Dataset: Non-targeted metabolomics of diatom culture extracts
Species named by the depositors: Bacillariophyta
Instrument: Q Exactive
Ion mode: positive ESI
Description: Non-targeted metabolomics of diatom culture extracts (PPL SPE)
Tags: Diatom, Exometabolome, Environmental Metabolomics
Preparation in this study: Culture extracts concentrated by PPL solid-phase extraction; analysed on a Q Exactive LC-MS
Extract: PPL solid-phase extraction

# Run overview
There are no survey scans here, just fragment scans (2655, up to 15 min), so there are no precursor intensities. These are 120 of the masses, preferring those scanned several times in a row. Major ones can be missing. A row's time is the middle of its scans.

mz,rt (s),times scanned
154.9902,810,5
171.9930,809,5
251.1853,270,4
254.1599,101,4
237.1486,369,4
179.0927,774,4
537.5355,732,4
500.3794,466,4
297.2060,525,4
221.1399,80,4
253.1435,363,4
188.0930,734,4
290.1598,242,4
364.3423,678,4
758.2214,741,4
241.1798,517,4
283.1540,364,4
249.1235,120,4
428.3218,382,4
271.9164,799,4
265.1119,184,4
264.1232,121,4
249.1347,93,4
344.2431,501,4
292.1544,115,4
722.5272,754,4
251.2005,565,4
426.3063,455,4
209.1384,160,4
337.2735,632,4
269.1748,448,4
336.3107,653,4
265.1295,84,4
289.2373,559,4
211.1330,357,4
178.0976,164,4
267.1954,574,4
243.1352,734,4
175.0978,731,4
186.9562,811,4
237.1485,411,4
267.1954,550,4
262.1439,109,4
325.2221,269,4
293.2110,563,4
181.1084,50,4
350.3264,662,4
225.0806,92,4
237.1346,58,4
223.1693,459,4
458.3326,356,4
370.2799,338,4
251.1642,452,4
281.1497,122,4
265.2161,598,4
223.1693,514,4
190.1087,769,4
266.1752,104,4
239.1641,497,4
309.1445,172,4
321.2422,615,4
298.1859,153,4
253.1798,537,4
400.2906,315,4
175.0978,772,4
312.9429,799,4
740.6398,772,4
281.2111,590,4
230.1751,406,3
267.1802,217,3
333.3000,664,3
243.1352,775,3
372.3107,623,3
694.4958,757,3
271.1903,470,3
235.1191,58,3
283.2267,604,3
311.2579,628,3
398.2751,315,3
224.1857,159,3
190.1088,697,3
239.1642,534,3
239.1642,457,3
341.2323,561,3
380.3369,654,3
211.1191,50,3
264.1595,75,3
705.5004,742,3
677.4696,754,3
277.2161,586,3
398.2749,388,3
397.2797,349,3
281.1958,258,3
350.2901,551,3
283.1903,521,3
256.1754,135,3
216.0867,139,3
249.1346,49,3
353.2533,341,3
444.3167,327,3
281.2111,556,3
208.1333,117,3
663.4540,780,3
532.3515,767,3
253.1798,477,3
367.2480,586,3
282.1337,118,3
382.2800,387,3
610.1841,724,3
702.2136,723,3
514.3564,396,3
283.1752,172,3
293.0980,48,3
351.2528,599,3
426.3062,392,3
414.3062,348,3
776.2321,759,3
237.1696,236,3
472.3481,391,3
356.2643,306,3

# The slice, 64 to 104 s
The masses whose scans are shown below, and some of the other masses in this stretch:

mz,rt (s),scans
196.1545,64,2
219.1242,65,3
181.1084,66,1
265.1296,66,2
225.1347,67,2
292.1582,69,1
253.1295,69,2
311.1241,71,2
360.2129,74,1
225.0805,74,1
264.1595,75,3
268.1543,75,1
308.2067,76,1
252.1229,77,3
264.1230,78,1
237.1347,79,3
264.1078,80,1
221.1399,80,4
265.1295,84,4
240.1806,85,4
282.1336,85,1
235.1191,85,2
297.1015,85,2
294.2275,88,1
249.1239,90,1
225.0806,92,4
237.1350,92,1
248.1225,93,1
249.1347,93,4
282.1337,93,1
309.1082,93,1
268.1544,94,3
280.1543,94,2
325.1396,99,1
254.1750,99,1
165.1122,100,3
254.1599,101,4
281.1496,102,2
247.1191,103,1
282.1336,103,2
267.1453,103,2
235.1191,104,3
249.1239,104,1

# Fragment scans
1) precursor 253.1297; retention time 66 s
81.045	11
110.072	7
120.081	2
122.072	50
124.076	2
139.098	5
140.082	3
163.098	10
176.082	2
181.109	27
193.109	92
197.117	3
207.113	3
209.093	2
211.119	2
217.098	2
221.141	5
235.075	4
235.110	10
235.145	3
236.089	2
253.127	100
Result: Mass differences fit C2H4O2 to 193.109. Candidate ion formulas, none certain: C11H17N4O3+, score 0.61. The first would be C11H16N4O3 as [M+H]+. Under C11H17N4O3+: assigned ions: 193.109 C9H13N4O+, 181.109 C8H13N4O+, 163.098 C8H11N4+, 139.098 C6H11N4+, 122.072 C6H8N3+, 110.072 C5H8N3+, 81.045 C4H5N2+. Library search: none.

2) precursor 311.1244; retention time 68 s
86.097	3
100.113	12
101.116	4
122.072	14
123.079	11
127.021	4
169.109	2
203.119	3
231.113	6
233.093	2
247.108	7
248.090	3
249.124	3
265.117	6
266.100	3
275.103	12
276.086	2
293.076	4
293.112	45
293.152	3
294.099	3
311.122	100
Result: Mass differences fit 2 H2O to 275.103. Low-mass fragments fit 169.109 C7H13N4O+, 122.072 C6H8N3+, 100.113 C6H14N+, 86.097 C5H12N+. Formula: undetermined. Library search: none.

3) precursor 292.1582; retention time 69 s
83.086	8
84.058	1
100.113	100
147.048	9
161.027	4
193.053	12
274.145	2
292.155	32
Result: Candidate ion formulas, none certain: C13H26NO4S+, score 0.77. The first would be C13H25NO4S as [M+H]+. Under C13H26NO4S+: fragments: 193.053 C7H13O4S+, 161.027 C6H9O3S+, 147.048 C6H11O2S+, 100.113 C6H14N+, 83.086 C6H11+. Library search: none.

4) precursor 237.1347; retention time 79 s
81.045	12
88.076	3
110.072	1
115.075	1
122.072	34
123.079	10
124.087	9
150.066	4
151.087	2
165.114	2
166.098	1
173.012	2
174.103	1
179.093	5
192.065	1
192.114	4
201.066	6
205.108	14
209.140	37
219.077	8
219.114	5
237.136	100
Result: Best ion formula, uncertain: C11H17N4O2+.
Peak formulas, by exact mass: 81.045 = C4H5N2+; 88.076 = C4H10NO+; 122.072 = C6H8N3+; 124.087 = C6H10N3+; 150.066 = C7H8N3O+ loss of C4H9NO; 151.087 = C8H11N2O+ loss of C3H6N2O; 165.114 = C8H13N4+ loss of C3H4O2; 179.093 = C8H11N4O+ loss of C3H6O; 192.114 = C10H14N3O+ loss of CH3NO; 205.108 = C10H13N4O+ loss of CH4O; 209.140 = C10H17N4O+ loss of CO; 237.136 = precursor

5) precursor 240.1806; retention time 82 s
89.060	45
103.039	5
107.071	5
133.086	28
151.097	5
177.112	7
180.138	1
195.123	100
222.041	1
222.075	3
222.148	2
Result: [M+NH4]+ of C10H22O5, probably 3,6,9,12-Tetraoxatetradecan-1-ol, CCOCCOCCOCCOCCO. Class: Organooxygen compounds.
Structure candidates for C10H22O5 [M+NH4]+, most likely first: 3,6,9,12-Tetraoxatetradecan-1-ol, CCOCCOCCOCCOCCO: 73%; other: 27%
Peak formulas, by exact mass: 89.060 = C4H9O2+; 103.039 = C4H7O3+; 107.071 = C4H11O3+; 151.097 = C6H15O4+ loss of C4H11NO; 177.112 = C8H17O4+; 195.123 = C8H19O5+ loss of C2H7N

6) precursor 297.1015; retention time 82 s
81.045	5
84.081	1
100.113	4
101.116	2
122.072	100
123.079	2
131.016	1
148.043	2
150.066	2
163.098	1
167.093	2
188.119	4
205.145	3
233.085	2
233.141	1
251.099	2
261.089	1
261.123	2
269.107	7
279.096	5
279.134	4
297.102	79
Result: Best ion formula, uncertain: C12H17N4O3S+.
Peak formulas, by exact mass: 81.045 = C4H5N2+; 100.113 = C6H14N+; 122.072 = C6H8N3+; 269.107 = C11H17N4O2S+ loss of CO; 297.102 = precursor

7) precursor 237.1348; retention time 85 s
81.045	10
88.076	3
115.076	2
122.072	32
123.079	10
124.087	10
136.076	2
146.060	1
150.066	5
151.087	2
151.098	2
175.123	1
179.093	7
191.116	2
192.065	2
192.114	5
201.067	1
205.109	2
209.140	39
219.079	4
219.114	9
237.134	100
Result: Best ion formula, uncertain: C11H17N4O2+.
Peak formulas, by exact mass: 81.045 = C4H5N2+; 88.076 = C4H10NO+; 115.076 = C6H11O2+; 122.072 = C6H8N3+; 124.087 = C6H10N3+; 136.076 = C8H10NO+; 150.066 = C7H8N3O+ loss of C4H9NO; 151.087 = C8H11N2O+ loss of C3H6N2O; 151.098 = C7H11N4+ loss of C4H6O2; 179.093 = C8H11N4O+ loss of C3H6O; 192.114 = C10H14N3O+ loss of CH3NO; 205.109 = C10H13N4O+ loss of CH4O; 209.140 = C10H17N4O+ loss of CO; 237.134 = precursor

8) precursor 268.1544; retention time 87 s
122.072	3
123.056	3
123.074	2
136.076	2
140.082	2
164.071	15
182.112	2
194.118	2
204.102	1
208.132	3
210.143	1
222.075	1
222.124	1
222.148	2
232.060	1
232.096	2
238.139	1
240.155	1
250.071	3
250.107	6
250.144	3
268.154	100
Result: Likely formula C14H21NO4 ([M+H]+, ion C14H22NO4+).
Peak formulas, by exact mass: 136.076 = C8H10NO+; 164.071 = C9H10NO2+; 194.118 = C11H16NO2+ loss of C3H6O2; 204.102 = C12H14NO2+; 222.148 = C13H20NO2+ loss of CH2O2; 250.144 = C14H20NO3+ loss of H2O; 268.154 = precursor

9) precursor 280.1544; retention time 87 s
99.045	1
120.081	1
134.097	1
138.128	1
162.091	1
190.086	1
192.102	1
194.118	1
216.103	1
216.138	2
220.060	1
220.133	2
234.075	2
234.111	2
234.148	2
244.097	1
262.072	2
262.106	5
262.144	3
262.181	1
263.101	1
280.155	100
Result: Ion formula C15H22NO4+; adduct and structure open.
Peak formulas, by exact mass: 99.045 = C5H7O2+; 120.081 = C8H10N+; 134.097 = C9H12N+; 138.128 = C9H16N+; 162.091 = C10H12NO+; 190.086 = C11H12NO2+ loss of C4H10O2; 192.102 = C11H14NO2+ loss of C4H8O2; 194.118 = C11H16NO2+ loss of C4H6O2; 216.103 = C13H14NO2+; 216.138 = C14H18NO+ loss of CH2O2 + H2O; 220.133 = C13H18NO2+ loss of C2H4O2; 262.144 = C15H20NO3+ loss of H2O; 280.155 = precursor

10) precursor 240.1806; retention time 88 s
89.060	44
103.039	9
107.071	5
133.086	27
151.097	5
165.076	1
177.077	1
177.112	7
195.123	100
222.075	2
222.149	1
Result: [M+NH4]+ of C10H22O5, probably 3,6,9,12-Tetraoxatetradecan-1-ol, CCOCCOCCOCCOCCO.
Structure candidates for C10H22O5 [M+NH4]+, most likely first: 3,6,9,12-Tetraoxatetradecan-1-ol, CCOCCOCCOCCOCCO: 73%; other: 27%
Peak formulas, by exact mass: 89.060 = C4H9O2+; 103.039 = C4H7O3+; 107.071 = C4H11O3+; 151.097 = C6H15O4+ loss of C4H11NO; 177.112 = C8H17O4+; 195.123 = C8H19O5+ loss of C2H7N

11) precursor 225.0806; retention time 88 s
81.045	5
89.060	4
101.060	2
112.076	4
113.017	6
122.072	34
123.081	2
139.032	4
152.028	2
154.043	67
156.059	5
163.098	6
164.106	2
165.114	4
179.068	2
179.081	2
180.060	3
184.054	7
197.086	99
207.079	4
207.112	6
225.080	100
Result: Likely formula C9H12N4OS ([M+H]+, ion C9H13N4OS+).
Peak formulas, by exact mass: 81.045 = C4H5N2+; 113.017 = C4H5N2S+; 122.072 = C6H8N3+; 139.032 = C6H7N2S+ loss of C3H6N2O; 154.043 = C6H8N3S+ loss of C3H5NO; 156.059 = C6H10N3S+ loss of C3H3NO; 163.098 = C8H11N4+ loss of CH2OS; 184.054 = C7H10N3OS+ loss of C2H3N; 197.086 = C8H13N4S+ loss of CO; 225.080 = precursor

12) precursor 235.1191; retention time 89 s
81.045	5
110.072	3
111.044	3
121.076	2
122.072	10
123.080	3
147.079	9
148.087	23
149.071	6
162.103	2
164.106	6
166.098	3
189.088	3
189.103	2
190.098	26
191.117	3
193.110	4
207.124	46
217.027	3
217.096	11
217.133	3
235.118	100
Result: Mass differences fit CO to 207.124, CH3NO to 190.098. Candidate ion formulas, none certain: C11H15N4O2+, score 0.70. Under C11H15N4O2+: fragment formulas: 207.124 C10H15N4O+, 190.098 C10H12N3O+, 166.098 C8H12N3O+, 162.103 C9H12N3+, 149.071 C8H9N2O+, 148.087 C8H10N3+, 122.072 C6H8N3+, 121.076 C7H9N2+, 111.044 C6H7O2+, 110.072 C5H8N3+, 81.045 C4H5N2+. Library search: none.

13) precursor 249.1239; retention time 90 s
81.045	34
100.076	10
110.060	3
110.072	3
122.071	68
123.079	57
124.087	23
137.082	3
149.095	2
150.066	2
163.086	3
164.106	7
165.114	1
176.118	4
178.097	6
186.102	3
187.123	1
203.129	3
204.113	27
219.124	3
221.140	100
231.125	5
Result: Low-mass fragments fit 124.087 C6H10N3+, 100.076 C5H10NO+, 81.045 C4H5N2+. Formula: undetermined. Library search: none.

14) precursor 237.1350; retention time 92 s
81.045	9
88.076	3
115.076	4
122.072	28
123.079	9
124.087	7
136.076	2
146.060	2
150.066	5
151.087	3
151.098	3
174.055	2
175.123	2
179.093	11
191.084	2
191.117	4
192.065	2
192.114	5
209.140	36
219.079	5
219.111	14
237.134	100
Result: Best ion formula, uncertain: C11H17N4O2+.
Peak formulas, by exact mass: 81.045 = C4H5N2+; 88.076 = C4H10NO+; 115.076 = C6H11O2+; 122.072 = C6H8N3+; 124.087 = C6H10N3+; 136.076 = C8H10NO+; 146.060 = C9H8NO+ loss of C2H9N3O; 150.066 = C7H8N3O+ loss of C4H9NO; 151.087 = C8H11N2O+ loss of C3H6N2O; 151.098 = C7H11N4+ loss of C4H6O2; 179.093 = C8H11N4O+ loss of C3H6O; 192.114 = C10H14N3O+ loss of CH3NO; 209.140 = C10H17N4O+ loss of CO; 237.134 = precursor

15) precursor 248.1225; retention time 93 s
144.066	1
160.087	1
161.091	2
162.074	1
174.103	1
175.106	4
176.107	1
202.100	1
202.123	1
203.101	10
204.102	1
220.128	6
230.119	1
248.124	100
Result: Mass differences fit CO to 220.128, CH3NO to 203.101. Low-mass fragments fit 174.103 C10H12N3+, 160.087 C9H10N3+, 144.066 C6H10NO3+. Formula: undetermined. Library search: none.

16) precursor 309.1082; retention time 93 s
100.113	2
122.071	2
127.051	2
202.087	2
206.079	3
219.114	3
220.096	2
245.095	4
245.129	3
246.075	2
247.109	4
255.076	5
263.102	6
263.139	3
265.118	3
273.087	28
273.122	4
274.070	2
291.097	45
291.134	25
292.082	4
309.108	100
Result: Likely formula C14H16N2O6 ([M+H]+, ion C14H17N2O6+).
Peak formulas, by exact mass: 127.051 = C5H7N2O2+; 202.087 = C12H12NO2+; 247.109 = C13H15N2O3+ loss of CH2O3; 255.076 = C14H11N2O3+ loss of 3 H2O; 265.118 = C13H17N2O4+ loss of CO2; 273.087 = C14H13N2O4+ loss of 2 H2O; 291.097 = C14H15N2O5+ loss of H2O; 292.082 = C14H14NO6+ loss of NH3; 309.108 = precursor

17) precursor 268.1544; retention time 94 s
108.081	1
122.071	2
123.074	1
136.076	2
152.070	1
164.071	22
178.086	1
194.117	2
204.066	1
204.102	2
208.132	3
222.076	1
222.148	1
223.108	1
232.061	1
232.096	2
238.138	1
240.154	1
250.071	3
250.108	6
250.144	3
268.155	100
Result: Likely formula C14H21NO4 ([M+H]+, ion C14H22NO4+).
Peak formulas, by exact mass: 108.081 = C7H10N+; 136.076 = C8H10NO+; 152.070 = C8H10NO2+; 164.071 = C9H10NO2+; 178.086 = C10H12NO2+ loss of C4H10O2; 194.117 = C11H16NO2+ loss of C3H6O2; 204.102 = C12H14NO2+; 250.144 = C14H20NO3+ loss of H2O; 268.155 = precursor

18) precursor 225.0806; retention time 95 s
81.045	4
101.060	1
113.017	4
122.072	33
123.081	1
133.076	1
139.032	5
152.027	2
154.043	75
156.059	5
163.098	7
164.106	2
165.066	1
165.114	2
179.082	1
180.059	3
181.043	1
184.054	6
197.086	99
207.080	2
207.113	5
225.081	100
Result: Likely formula C9H12N4OS ([M+H]+, ion C9H13N4OS+).
Peak formulas, by exact mass: 81.045 = C4H5N2+; 113.017 = C4H5N2S+; 122.072 = C6H8N3+; 139.032 = C6H7N2S+ loss of C3H6N2O; 154.043 = C6H8N3S+ loss of C3H5NO; 156.059 = C6H10N3S+ loss of C3H3NO; 163.098 = C8H11N4+ loss of CH2OS; 184.054 = C7H10N3OS+ loss of C2H3N; 197.086 = C8H13N4S+ loss of CO; 225.081 = precursor

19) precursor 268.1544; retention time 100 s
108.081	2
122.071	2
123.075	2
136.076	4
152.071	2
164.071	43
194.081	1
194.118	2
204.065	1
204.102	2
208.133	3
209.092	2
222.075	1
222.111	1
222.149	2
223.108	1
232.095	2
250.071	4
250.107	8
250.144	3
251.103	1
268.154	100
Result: Likely formula C14H21NO4 ([M+H]+, ion C14H22NO4+).
Peak formulas, by exact mass: 108.081 = C7H10N+; 136.076 = C8H10NO+; 152.071 = C8H10NO2+; 164.071 = C9H10NO2+; 194.118 = C11H16NO2+ loss of C3H6O2; 204.102 = C12H14NO2+; 208.133 = C12H18NO2+ loss of C2H4O2; 222.149 = C13H20NO2+ loss of CH2O2; 250.144 = C14H20NO3+ loss of H2O; 268.154 = precursor

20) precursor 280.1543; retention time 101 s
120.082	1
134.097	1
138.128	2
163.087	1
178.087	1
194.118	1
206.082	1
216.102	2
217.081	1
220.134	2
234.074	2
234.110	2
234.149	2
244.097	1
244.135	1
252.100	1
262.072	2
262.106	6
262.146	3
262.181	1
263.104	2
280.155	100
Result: Ion formula C15H22NO4+; adduct and structure open.

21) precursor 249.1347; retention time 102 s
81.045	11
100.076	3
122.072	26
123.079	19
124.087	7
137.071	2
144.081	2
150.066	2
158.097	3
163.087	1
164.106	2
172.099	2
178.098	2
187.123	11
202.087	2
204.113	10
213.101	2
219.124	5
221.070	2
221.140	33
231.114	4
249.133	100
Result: Mass differences fit CO to 221.140, CH2O to 219.124, CH3NO to 204.113. Candidate ion formulas, none certain: C12H17N4O2+, score 0.87. The first would be C12H16N4O2 as [M+H]+. Under C12H17N4O2+: fragments: 219.124 C11H15N4O+, 204.113 C11H14N3O+, 178.098 C9H12N3O+, 163.087 C9H11N2O+, 158.097 C11H12N+, 150.066 C7H8N3O+, 144.081 C10H10N+, 137.071 C7H9N2O+, 124.087 C6H10N3+, 122.072 C6H8N3+, 100.076 C5H10NO+, 81.045 C4H5N2+. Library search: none.

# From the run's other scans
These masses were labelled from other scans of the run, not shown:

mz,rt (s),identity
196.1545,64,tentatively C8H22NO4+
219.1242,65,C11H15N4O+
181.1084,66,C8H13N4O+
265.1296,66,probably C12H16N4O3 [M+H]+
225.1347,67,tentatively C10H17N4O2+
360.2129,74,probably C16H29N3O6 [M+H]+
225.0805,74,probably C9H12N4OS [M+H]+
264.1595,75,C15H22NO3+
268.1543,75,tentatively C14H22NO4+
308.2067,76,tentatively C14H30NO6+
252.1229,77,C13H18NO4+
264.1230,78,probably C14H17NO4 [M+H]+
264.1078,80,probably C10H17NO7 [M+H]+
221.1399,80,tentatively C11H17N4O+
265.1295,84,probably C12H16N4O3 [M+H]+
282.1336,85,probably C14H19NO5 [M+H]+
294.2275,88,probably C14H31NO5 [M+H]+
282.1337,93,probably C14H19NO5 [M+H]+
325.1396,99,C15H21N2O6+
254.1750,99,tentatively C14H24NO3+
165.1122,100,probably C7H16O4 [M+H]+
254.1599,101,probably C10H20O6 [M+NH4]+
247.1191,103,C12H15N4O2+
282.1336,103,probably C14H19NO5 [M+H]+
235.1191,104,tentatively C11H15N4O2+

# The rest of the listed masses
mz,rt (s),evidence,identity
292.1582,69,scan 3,unassigned
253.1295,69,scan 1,unassigned
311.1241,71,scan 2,unassigned
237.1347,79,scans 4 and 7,tentatively C11H17N4O2+
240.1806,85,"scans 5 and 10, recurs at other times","likely 3,6,9,12-Tetraoxatetradecan-1-ol, C10H22O5 [M+NH4]+, usually a lab contaminant (perhaps background, or a peak's tail)"
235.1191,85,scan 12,unassigned
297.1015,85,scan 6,tentatively C12H17N4O3S+
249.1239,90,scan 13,unassigned
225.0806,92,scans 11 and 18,probably C9H12N4OS [M+H]+
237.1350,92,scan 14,tentatively C11H17N4O2+
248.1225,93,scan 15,unassigned
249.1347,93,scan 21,unassigned
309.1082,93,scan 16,probably C14H16N2O6 [M+H]+
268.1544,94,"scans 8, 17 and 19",probably C14H21NO4 [M+H]+
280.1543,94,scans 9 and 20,C15H22NO4+
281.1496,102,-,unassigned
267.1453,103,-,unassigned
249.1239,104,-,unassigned